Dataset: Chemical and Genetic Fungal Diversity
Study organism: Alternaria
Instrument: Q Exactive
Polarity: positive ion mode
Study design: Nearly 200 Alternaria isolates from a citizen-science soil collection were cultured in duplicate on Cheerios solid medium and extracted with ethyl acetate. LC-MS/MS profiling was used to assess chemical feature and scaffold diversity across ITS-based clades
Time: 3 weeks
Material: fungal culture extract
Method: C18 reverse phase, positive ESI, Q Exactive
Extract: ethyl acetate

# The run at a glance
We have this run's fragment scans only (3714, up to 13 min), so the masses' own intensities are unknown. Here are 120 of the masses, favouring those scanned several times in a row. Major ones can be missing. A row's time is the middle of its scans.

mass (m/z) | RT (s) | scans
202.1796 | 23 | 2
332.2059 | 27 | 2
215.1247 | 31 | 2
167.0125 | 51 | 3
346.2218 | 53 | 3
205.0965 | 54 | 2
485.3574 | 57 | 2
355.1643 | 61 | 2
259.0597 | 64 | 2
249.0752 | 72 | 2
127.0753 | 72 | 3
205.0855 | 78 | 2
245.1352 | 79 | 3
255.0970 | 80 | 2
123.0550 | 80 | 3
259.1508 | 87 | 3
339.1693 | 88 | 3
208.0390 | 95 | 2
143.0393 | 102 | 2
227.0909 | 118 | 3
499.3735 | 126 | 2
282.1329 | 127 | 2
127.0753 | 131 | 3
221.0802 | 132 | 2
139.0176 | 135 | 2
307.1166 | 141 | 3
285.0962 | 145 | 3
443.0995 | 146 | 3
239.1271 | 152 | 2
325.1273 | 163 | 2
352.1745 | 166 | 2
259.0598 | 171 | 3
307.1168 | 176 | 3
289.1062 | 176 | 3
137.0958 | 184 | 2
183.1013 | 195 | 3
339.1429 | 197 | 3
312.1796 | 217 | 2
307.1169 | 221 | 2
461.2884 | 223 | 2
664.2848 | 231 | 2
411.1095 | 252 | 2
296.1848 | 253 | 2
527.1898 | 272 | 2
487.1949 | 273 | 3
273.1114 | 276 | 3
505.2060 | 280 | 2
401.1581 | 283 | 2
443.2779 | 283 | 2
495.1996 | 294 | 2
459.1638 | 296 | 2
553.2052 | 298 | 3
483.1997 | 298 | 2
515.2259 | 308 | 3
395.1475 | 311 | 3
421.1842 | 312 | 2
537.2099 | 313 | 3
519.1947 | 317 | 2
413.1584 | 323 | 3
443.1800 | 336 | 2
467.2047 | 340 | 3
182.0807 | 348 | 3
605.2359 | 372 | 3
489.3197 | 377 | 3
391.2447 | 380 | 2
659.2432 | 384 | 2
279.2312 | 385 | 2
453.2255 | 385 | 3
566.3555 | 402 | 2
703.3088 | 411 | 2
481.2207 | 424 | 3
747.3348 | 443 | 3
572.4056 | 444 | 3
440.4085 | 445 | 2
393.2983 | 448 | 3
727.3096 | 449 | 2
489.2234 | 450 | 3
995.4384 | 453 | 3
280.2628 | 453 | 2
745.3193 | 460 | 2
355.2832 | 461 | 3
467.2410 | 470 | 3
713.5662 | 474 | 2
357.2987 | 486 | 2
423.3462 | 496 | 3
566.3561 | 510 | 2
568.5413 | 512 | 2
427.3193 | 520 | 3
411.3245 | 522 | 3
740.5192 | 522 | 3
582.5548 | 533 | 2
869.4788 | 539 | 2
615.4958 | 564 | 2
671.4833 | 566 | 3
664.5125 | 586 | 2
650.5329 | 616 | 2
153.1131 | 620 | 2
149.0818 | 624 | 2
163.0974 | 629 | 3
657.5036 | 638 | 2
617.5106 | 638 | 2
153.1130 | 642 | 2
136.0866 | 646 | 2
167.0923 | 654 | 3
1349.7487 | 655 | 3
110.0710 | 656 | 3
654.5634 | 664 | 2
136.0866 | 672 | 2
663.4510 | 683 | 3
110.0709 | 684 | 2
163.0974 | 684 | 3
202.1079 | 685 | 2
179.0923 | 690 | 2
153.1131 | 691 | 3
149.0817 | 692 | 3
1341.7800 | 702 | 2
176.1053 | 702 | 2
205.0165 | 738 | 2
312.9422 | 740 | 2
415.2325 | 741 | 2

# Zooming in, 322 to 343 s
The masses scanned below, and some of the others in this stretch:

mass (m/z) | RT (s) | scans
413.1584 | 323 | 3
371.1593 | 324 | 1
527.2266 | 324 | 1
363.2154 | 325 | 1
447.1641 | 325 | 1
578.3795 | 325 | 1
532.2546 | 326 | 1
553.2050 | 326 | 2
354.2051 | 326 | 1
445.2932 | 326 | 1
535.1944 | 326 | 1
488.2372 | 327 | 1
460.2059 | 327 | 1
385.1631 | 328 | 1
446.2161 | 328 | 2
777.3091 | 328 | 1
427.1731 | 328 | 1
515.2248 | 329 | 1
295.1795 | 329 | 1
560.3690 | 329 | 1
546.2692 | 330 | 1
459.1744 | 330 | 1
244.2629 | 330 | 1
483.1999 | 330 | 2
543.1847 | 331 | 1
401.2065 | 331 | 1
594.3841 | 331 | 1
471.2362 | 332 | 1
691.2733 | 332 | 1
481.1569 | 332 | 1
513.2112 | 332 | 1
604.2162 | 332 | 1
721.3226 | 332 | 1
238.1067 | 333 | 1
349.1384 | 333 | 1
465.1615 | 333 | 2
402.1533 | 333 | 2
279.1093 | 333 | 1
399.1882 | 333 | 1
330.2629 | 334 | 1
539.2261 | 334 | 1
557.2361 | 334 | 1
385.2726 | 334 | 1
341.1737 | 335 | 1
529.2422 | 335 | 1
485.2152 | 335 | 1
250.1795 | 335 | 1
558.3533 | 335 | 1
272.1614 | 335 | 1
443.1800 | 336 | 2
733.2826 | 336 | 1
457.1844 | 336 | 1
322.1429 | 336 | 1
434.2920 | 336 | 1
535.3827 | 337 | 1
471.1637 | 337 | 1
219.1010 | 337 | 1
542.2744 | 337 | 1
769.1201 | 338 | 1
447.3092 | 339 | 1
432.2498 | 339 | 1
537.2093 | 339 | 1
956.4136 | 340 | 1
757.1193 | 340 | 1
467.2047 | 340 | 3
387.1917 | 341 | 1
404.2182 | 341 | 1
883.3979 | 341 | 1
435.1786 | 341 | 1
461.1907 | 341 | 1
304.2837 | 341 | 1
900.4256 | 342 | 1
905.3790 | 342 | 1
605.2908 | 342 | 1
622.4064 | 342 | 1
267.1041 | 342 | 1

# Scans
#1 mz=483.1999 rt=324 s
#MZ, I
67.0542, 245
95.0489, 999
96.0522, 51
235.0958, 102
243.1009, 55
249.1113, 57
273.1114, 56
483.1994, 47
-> Composition C27H31O8+; not identified further. Estimated probability 0.98.
Assigned peaks:
- 483.1994: precursor
- 273.1114: C16H17O4+
- 249.1113: C14H17O4+
- 243.1009: C15H15O3+
- 235.0958: C13H15O4+
- 95.0489: C6H7O+
- 67.0542: C5H7+

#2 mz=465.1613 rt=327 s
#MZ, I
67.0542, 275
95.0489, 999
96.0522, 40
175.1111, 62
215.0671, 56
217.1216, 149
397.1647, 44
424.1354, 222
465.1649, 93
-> Small ions: 95.0489 C6H7O+, 67.0542 C5H7+. Formula candidates: C21H29N4O4S2+ 0.16. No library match.

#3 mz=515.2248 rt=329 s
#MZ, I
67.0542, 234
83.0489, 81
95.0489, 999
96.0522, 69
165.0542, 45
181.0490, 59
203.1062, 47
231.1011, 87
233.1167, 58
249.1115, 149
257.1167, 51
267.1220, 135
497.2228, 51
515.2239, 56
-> Ion C28H35O9+, likely [M+H]+ of C28H34O9; structure open. Estimated probability 0.77.
Assigned peaks:
- 515.2239: precursor
- 267.1220: C14H19O5+
- 257.1167: C16H17O3+
- 249.1115: C14H17O4+
- 233.1167: C14H17O3+
- 231.1011: C14H15O3+
- 203.1062: C13H15O2+
- 181.0490: C9H9O4+
- 165.0542: C9H9O3+
- 95.0489: C6H7O+
- 83.0489: C5H7O+
- 67.0542: C5H7+

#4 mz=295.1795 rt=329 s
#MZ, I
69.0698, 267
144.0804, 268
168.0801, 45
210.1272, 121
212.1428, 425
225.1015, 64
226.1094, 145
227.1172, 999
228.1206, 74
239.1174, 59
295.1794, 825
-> Ion C19H23N2O+, likely [M+H]+ of C19H22N2O; structure open. Estimated probability 0.95.
Assigned peaks:
- 295.1794: precursor
- 239.1174: C15H15N2O+ (C4H8 lost)
- 227.1172: C14H15N2O+ (C5H8 lost)
- 226.1094: C14H14N2O+•
- 225.1015: C14H13N2O+ (C5H10 lost)
- 212.1428: C15H18N+ (C4H5NO lost)
- 210.1272: C15H16N+ (C4H7NO lost)
- 168.0801: C12H10N+
- 144.0804: C10H10N+
- 69.0698: C5H9+

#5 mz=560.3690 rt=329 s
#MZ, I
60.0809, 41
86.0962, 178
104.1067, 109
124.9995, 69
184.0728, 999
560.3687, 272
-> [M+H]+ of LPC 21:3, C29H54NO7P (rule-based lipid annotation).
Assigned peaks:
- 560.3687: precursor
- 184.0728: C5H15NO4P+
- 124.9995: C2H6O4P+
- 104.1067: C5H14NO+
- 86.0962: C5H12N+
- 60.0809: C3H10N+

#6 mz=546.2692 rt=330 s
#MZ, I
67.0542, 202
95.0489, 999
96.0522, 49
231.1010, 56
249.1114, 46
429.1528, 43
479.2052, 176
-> Small ions: 95.0489 C6H7O+, 67.0542 C5H7+. Formula candidates: C29H40NO9+ 0.39. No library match.

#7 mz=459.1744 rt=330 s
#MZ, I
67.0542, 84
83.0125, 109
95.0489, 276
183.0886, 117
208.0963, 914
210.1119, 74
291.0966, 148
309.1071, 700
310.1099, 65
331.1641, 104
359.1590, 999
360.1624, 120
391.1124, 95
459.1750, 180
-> Best ion formula, uncertain: C23H27N2O8+. Estimated probability 0.79.
Assigned peaks:
- 459.1750: precursor
- 391.1124: C18H19N2O8+ (C5H8 lost)
- 359.1590: C19H23N2O5+
- 331.1641: C18H23N2O4+
- 309.1071: C14H17N2O6+
- 291.0966: C14H15N2O5+
- 210.1119: C11H16NO3+
- 208.0963: C11H14NO3+
- 183.0886: C9H13NO3+•
- 95.0489: C6H7O+
- 83.0125: C4H3O2+
- 67.0542: C5H7+

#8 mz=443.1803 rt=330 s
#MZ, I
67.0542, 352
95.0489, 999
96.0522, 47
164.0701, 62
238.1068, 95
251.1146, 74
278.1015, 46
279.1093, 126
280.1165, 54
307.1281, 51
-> Best ion formula, uncertain: C23H27N2O7+. Estimated probability 0.83.
Assigned peaks:
- 307.1281: C15H19N2O5+
- 280.1165: C14H18NO5+
- 279.1093: C14H17NO5+•
- 278.1015: C14H16NO5+
- 238.1068: C12H16NO4+
- 164.0701: C9H10NO2+
- 95.0489: C6H7O+
- 67.0542: C5H7+

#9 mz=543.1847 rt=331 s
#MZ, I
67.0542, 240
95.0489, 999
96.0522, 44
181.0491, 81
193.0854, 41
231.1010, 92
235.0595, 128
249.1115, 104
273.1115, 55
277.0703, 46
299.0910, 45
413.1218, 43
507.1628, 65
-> Ion C28H31O11+, likely [M+H]+ of C28H30O11; structure open. Estimated probability 0.76.
Assigned peaks:
- 507.1628: C28H27O9+ (2 H2O lost)
- 413.1218: C22H21O8+
- 299.0910: C17H15O5+
- 277.0703: C14H13O6+
- 273.1115: C16H17O4+
- 249.1115: C14H17O4+
- 235.0595: C12H11O5+
- 231.1010: C14H15O3+
- 193.0854: C11H13O3+
- 181.0491: C9H9O4+
- 95.0489: C6H7O+
- 67.0542: C5H7+

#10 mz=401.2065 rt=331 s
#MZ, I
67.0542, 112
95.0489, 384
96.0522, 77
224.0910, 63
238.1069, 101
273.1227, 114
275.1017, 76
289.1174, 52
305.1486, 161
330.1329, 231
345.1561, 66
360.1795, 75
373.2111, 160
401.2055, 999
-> Best ion formula, uncertain: C25H30NaO3+. Another ion of the same compound would help confirm this.

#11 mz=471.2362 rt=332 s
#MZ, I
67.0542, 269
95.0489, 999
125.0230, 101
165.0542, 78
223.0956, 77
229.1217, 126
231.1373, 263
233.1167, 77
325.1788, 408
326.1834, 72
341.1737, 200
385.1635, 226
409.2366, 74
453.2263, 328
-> Composition C27H35O7+; not identified further. Estimated probability 0.99.
Assigned peaks:
- 453.2263: C27H33O6+ (H2O lost)
- 409.2366: C26H33O4+ (CH2O3 lost)
- 385.1635: C22H25O6+ (C5H10O lost)
- 341.1737: C21H25O4+
- 325.1788: C21H25O3+
- 233.1167: C14H17O3+
- 231.1373: C15H19O2+
- 229.1217: C15H17O2+
- 223.0956: C12H15O4+
- 165.0542: C9H9O3+
- 125.0230: C6H5O3+
- 95.0489: C6H7O+
- 67.0542: C5H7+

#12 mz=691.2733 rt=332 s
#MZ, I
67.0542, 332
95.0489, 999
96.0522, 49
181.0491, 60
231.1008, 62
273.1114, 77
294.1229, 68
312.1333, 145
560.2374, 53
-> Best ion formula, uncertain: C38H43O12+. Estimated probability 0.60.
Assigned peaks:
- 273.1114: C16H17O4+
- 231.1008: C14H15O3+
- 181.0491: C9H9O4+
- 95.0489: C6H7O+
- 67.0542: C5H7+

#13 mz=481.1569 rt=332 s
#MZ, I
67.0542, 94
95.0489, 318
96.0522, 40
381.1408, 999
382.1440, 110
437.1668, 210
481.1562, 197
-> Best ion formula, uncertain: C23H26N2NaO8+. Another ion of the same compound would help confirm this. Estimated probability 0.77.
Assigned peaks:
- 481.1562: precursor
- 437.1668: C22H26N2NaO6+ (CO2 lost)
- 381.1408: C19H22N2NaO5+
- 95.0489: C6H7O+
- 67.0542: C5H7+

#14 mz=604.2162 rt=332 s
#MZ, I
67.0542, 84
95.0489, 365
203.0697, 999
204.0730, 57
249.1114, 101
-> Formula candidates: C33H34NO10+ 0.59. Assuming C33H34NO10+: assigned ions: 249.1114 C14H17O4+, 203.0697 C12H11O3+, 95.0489 C6H7O+, 67.0542 C5H7+. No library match.

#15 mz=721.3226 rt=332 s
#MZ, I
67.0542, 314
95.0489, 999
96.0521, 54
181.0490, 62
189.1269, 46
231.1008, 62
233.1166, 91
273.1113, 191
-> Small ions: 95.0489 C6H7O+, 67.0542 C5H7+. Formula candidates: C28H53N2O19+ 0.11. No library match.

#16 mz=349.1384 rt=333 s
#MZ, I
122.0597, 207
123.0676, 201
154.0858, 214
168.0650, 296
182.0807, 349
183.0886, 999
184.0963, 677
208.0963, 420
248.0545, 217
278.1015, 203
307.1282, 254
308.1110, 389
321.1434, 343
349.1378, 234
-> Composition C17H21N2O6+; not identified further. Estimated probability 0.98.
Assigned peaks:
- 349.1378: precursor
- 321.1434: C16H21N2O5+ (CO lost)
- 308.1110: C15H18NO6+ (C2H3N lost)
- 307.1282: C15H19N2O5+ (C2H2O lost)
- 278.1015: C14H16NO5+ (C3H5NO lost)
- 248.0545: C12H10NO5+
- 208.0963: C11H14NO3+
- 184.0963: C9H14NO3+
- 183.0886: C9H13NO3+•
- 182.0807: C9H12NO3+
- 168.0650: C8H10NO3+
- 154.0858: C8H12NO2+
- 123.0676: C7H9NO+•
- 122.0597: C7H8NO+

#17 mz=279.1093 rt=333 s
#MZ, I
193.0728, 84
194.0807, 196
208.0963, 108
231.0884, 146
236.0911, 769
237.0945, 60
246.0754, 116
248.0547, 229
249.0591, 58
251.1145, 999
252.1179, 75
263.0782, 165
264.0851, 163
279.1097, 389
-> Mass differences fit CO to 251.1145. No formula scored well. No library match.

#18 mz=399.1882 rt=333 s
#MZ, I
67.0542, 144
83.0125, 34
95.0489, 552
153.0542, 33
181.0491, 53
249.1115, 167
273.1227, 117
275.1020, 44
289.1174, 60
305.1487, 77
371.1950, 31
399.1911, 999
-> Ion C22H27N2O5+, likely [M+H]+ of C22H26N2O5; structure open. Estimated probability 0.74.
Assigned peaks:
- 399.1911: precursor
- 371.1950: C21H27N2O4+ (CO lost)
- 305.1487: C16H21N2O4+ (C6H6O lost)
- 289.1174: C15H17N2O4+
- 275.1020: C14H15N2O4+
- 273.1227: C15H17N2O3+
- 249.1115: C14H17O4+
- 181.0491: C9H9O4+
- 153.0542: C8H9O3+
- 95.0489: C6H7O+
- 83.0125: C4H3O2+
- 67.0542: C5H7+

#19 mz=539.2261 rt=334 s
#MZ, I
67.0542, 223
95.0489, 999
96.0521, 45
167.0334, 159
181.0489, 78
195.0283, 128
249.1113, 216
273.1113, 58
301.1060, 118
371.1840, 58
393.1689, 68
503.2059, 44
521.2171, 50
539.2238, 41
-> Ion C30H35O9+, likely [M+H]+ of C30H34O9; structure open. Estimated probability 0.94.
Assigned peaks:
- 539.2238: precursor
- 521.2171: C30H33O8+ (H2O lost)
- 503.2059: C30H31O7+ (2 H2O lost)
- 393.1689: C24H25O5+
- 371.1840: C22H27O5+
- 301.1060: C17H17O5+
- 273.1113: C16H17O4+
- 249.1113: C14H17O4+
- 195.0283: C9H7O5+
- 181.0489: C9H9O4+
- 167.0334: C8H7O4+
- 95.0489: C6H7O+
- 67.0542: C5H7+

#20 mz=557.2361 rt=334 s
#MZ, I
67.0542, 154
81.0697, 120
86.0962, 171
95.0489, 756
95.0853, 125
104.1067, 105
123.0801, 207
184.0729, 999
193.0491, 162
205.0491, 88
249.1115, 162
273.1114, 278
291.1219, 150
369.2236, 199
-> Small ions: 123.0801 C8H11O+, 104.1067 C5H14NO+, 95.0853 C7H11+, 95.0489 C6H7O+, 86.0962 C5H12N+, 81.0697 C6H9+, 67.0542 C5H7+. No formula scored well. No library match.

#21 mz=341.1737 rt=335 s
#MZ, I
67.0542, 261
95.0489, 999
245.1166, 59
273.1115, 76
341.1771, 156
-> Composition C21H25O4+; not identified further. Estimated probability 0.99.
Assigned peaks:
- 341.1771: precursor
- 273.1115: C16H17O4+ (C5H8 lost)
- 245.1166: C15H17O3+ (C6H8O lost)
- 95.0489: C6H7O+
- 67.0542: C5H7+

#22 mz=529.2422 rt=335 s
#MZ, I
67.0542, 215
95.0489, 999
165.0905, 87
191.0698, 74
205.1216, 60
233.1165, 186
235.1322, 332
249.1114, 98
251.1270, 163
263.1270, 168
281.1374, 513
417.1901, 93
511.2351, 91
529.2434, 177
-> Formula only (level 4): ion C29H37O9+; adduct uncertain.
Assigned peaks:
- 529.2434: precursor
- 417.1901: C23H29O7+
- 281.1374: C15H21O5+
- 263.1270: C15H19O4+
- 251.1270: C14H19O4+
- 249.1114: C14H17O4+
- 235.1322: C14H19O3+
- 233.1165: C14H17O3+
- 205.1216: C13H17O2+
- 191.0698: C11H11O3+
- 165.0905: C10H13O2+
- 95.0489: C6H7O+
- 67.0542: C5H7+

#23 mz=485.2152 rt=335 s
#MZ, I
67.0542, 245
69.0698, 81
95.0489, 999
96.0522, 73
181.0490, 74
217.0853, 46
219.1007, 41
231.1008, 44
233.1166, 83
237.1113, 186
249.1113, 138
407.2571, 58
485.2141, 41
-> Ion C27H33O8+, likely [M+H]+ of C27H32O8; structure open. Estimated probability 0.90.
Assigned peaks:
- 485.2141: precursor
- 249.1113: C14H17O4+
- 237.1113: C13H17O4+
- 233.1166: C14H17O3+
- 231.1008: C14H15O3+
- 219.1007: C13H15O3+
- 217.0853: C13H13O3+
- 181.0490: C9H9O4+
- 95.0489: C6H7O+
- 69.0698: C5H9+
- 67.0542: C5H7+

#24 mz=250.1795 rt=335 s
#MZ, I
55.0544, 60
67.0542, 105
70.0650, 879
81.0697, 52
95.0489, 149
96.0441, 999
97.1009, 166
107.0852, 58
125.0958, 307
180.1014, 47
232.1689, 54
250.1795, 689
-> [M+H]+ of C15H23NO2; best candidate, uncertain: 1-(2,3-dihydro-1H-pyrrol-1-yl)-2-methyldec-8-ene-1,3-dione, CC=CCCCCC(=O)C(C)C(=O)N1C=CCC1. Estimated probability 0.51. Class: Organooxygen compounds.
Candidates for C15H23NO2 [M+H]+, with the chance of each:
- 1-(2,3-dihydro-1H-pyrrol-1-yl)-2-methyldec-8-ene-1,3-dione, CC=CCCCCC(=O)C(C)C(=O)N1C=CCC1 (0.51)
- none of these (0.49)
Assigned peaks:
- 250.1795: precursor
- 232.1689: C15H22NO+ (H2O lost)
- 180.1014: C10H14NO2+ (C5H10 lost)
- 125.0958: C8H13O+
- 107.0852: C8H11+
- 97.1009: C7H13+
- 96.0441: C5H6NO+
- 95.0489: C6H7O+
- 81.0697: C6H9+
- 70.0650: C4H8N+
- 67.0542: C5H7+
- 55.0544: C4H7+

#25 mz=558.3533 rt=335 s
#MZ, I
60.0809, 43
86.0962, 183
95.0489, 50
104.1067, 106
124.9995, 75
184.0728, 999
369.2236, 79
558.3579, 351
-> Fragments are those of a lysophosphatidylcholine. Mass fits LPC 21:4, C29H52NO7P, as [M+H]+.
Assigned peaks:
- 558.3579: precursor
- 184.0728: C5H15NO4P+
- 124.9995: C2H6O4P+
- 104.1067: C5H14NO+
- 95.0489: C6H7O+
- 86.0962: C5H12N+
- 60.0809: C3H10N+

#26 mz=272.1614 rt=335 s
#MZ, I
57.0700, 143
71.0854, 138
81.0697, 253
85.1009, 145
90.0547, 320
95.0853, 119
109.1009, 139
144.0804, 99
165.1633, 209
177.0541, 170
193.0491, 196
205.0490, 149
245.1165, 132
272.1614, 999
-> Elutes with scan 24, and the two masses fit one molecule, C15H23NO2, as [M+H]+ there and [M+Na]+ here. That would make the ion C15H23NNaO2+.
Assigned peaks:
- 272.1614: precursor
- 165.1633: C12H21+
- 144.0804: C10H10N+
- 109.1009: C8H13+
- 95.0853: C7H11+
- 90.0547: C3H8NO2+
- 85.1009: C6H13+
- 81.0697: C6H9+
- 71.0854: C5H11+
- 57.0700: C4H9+

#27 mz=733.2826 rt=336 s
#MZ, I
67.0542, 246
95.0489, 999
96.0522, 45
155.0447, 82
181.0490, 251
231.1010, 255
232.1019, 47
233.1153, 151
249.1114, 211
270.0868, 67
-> Small ions: 155.0447 C6H7N2O3+, 95.0489 C6H7O+, 67.0542 C5H7+. No formula scored well. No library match.

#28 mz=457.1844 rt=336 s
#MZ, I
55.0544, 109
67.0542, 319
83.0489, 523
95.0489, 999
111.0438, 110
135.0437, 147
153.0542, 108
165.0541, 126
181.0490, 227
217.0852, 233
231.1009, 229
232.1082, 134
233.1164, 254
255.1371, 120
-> Composition C25H29O8+; not identified further. Estimated probability 0.98.
Assigned peaks:
- 255.1371: C17H19O2+
- 233.1164: C14H17O3+
- 232.1082: C14H16O3+•
- 231.1009: C14H15O3+
- 217.0852: C13H13O3+
- 181.0490: C9H9O4+
- 165.0541: C9H9O3+
- 153.0542: C8H9O3+
- 135.0437: C8H7O2+
- 111.0438: C6H7O2+
- 95.0489: C6H7O+
- 83.0489: C5H7O+
- 67.0542: C5H7+
- 55.0544: C4H7+

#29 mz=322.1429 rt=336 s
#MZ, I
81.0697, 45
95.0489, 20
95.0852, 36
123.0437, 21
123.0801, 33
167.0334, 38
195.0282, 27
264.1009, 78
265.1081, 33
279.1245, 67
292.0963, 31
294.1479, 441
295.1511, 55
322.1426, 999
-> Ion C20H20NO3+, likely [M+H]+ of C20H19NO3; structure open. Estimated probability 0.84.
Assigned peaks:
- 322.1426: precursor
- 294.1479: C19H20NO2+ (CO lost)
- 292.0963: C18H14NO3+ (C2H6 lost)
- 279.1245: C18H17NO2+•
- 264.1009: C17H14NO2+ (C3H6O lost)
- 123.0801: C8H11O+
- 123.0437: C7H7O2+
- 95.0852: C7H11+
- 95.0489: C6H7O+
- 81.0697: C6H9+

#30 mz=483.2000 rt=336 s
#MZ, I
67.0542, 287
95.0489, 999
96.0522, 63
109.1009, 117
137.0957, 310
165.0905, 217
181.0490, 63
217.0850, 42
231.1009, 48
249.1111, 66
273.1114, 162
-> Composition C27H31O8+; not identified further. Estimated probability 0.98.
Assigned peaks:
- 273.1114: C16H17O4+
- 249.1111: C14H17O4+
- 231.1009: C14H15O3+
- 217.0850: C13H13O3+
- 181.0490: C9H9O4+
- 165.0905: C10H13O2+
- 137.0957: C9H13O+
- 109.1009: C8H13+
- 95.0489: C6H7O+
- 67.0542: C5H7+

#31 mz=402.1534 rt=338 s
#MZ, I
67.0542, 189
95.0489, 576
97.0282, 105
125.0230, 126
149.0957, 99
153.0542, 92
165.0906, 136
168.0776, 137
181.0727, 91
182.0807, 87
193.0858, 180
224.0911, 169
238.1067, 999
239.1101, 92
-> Best ion formula, uncertain: C21H24NO7+. Estimated probability 0.65.
Assigned peaks:
- 238.1067: C12H16NO4+
- 224.0911: C11H14NO4+
- 193.0858: C11H13O3+
- 182.0807: C9H12NO3+
- 168.0776: C9H12O3+•
- 165.0906: C10H13O2+
- 153.0542: C8H9O3+
- 149.0957: C10H13O+
- 125.0230: C6H5O3+
- 97.0282: C5H5O2+
- 95.0489: C6H7O+
- 67.0542: C5H7+

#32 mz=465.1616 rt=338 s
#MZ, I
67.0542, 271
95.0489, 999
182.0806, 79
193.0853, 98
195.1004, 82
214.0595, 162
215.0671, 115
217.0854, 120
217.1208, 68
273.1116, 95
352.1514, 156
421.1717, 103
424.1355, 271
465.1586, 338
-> Mass differences fit CO2 to 421.1717. Small ions: 95.0489 C6H7O+, 67.0542 C5H7+. No formula scored well. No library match.

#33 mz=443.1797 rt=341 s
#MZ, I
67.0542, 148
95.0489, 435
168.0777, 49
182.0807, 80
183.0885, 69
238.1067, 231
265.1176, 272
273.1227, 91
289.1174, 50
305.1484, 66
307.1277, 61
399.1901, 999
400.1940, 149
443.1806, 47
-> Mass differences fit CO2 to 399.1901. Formula candidates: C23H27N2O7+ 0.75. The first would be C23H26N2O7 as [M+H]+. Assuming C23H27N2O7+: assigned ions: 399.1901 C22H27N2O5+, 307.1277 C15H19N2O5+, 305.1484 C16H21N2O4+, 289.1174 C15H17N2O4+, 273.1227 C15H17N2O3+, 265.1176 C13H17N2O4+, 238.1067 C12H16NO4+, 182.0807 C9H12NO3+, 95.0489 C6H7O+, 67.0542 C5H7+. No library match.

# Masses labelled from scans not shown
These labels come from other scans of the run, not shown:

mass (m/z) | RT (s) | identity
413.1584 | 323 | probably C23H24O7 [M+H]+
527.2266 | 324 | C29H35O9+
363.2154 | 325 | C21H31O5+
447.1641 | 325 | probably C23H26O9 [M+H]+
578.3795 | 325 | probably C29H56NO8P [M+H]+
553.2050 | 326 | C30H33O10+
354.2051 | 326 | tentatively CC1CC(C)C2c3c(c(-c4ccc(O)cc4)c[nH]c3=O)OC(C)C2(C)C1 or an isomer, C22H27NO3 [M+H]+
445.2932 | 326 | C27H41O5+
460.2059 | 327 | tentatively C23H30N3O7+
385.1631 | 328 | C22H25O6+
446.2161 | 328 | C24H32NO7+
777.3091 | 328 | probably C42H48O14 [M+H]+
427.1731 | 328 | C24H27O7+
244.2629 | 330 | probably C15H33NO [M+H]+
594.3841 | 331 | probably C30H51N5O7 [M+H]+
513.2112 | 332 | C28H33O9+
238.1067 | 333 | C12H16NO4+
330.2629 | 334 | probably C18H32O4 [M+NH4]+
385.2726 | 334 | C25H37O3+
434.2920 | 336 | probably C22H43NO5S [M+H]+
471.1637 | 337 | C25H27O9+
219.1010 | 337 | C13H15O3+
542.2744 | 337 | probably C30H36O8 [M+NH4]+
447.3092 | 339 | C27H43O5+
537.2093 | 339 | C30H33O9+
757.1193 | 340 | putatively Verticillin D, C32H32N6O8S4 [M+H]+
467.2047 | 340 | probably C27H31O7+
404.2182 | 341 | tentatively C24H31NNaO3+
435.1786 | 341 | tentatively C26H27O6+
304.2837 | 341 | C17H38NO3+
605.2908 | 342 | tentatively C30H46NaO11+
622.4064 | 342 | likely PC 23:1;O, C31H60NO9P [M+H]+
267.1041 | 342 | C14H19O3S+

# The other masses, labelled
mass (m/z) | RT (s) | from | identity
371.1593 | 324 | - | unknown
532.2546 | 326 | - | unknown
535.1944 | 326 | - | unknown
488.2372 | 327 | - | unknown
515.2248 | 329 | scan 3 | probably C28H34O9 [M+H]+
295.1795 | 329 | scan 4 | probably C19H22N2O [M+H]+
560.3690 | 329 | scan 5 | LPC 21:3, C29H54NO7P [M+H]+
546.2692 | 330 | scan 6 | unknown
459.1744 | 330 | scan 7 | tentatively C23H27N2O8+
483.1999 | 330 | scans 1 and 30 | C27H31O8+
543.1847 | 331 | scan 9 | probably C28H30O11 [M+H]+
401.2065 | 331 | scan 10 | tentatively C25H30NaO3+
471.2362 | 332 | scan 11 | C27H35O7+
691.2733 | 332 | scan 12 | tentatively C38H43O12+
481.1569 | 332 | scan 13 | tentatively C23H26N2NaO8+
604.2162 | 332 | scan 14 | unknown
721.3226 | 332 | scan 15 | unknown
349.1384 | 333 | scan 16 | C17H21N2O6+
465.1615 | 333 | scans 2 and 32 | unknown
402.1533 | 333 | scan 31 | tentatively C21H24NO7+
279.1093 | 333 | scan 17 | unknown
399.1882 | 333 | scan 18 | probably C22H26N2O5 [M+H]+
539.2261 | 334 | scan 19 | probably C30H34O9 [M+H]+
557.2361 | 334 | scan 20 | unknown
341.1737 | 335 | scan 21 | C21H25O4+
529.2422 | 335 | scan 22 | C29H37O9+
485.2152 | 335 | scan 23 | probably C27H32O8 [M+H]+
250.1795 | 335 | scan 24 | tentatively 1-(2,3-dihydro-1H-pyrrol-1-yl)-2-methyldec-8-ene-1,3-dione, C15H23NO2 [M+H]+
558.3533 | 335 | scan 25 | LPC 21:4, C29H52NO7P [M+H]+
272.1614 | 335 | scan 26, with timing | probably [M+Na]+ of the molecule that gives 250.1795 (C15H23NO2)
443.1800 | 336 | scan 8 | tentatively C23H27N2O7+
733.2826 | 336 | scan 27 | unknown
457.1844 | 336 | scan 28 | C25H29O8+
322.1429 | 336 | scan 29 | probably C20H19NO3 [M+H]+
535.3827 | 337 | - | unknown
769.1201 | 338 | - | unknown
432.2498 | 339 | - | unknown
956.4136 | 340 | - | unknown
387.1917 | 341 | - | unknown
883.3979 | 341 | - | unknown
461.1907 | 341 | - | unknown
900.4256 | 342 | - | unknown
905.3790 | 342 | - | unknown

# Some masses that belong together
- At 335 s, 2 masses probably come from one molecule, tentatively 1-(2,3-dihydro-1H-pyrrol-1-yl)-2-methyldec-8-ene-1,3-dione (C15H23NO2): 250.1795 [M+H]+ and 272.1614 [M+Na]+.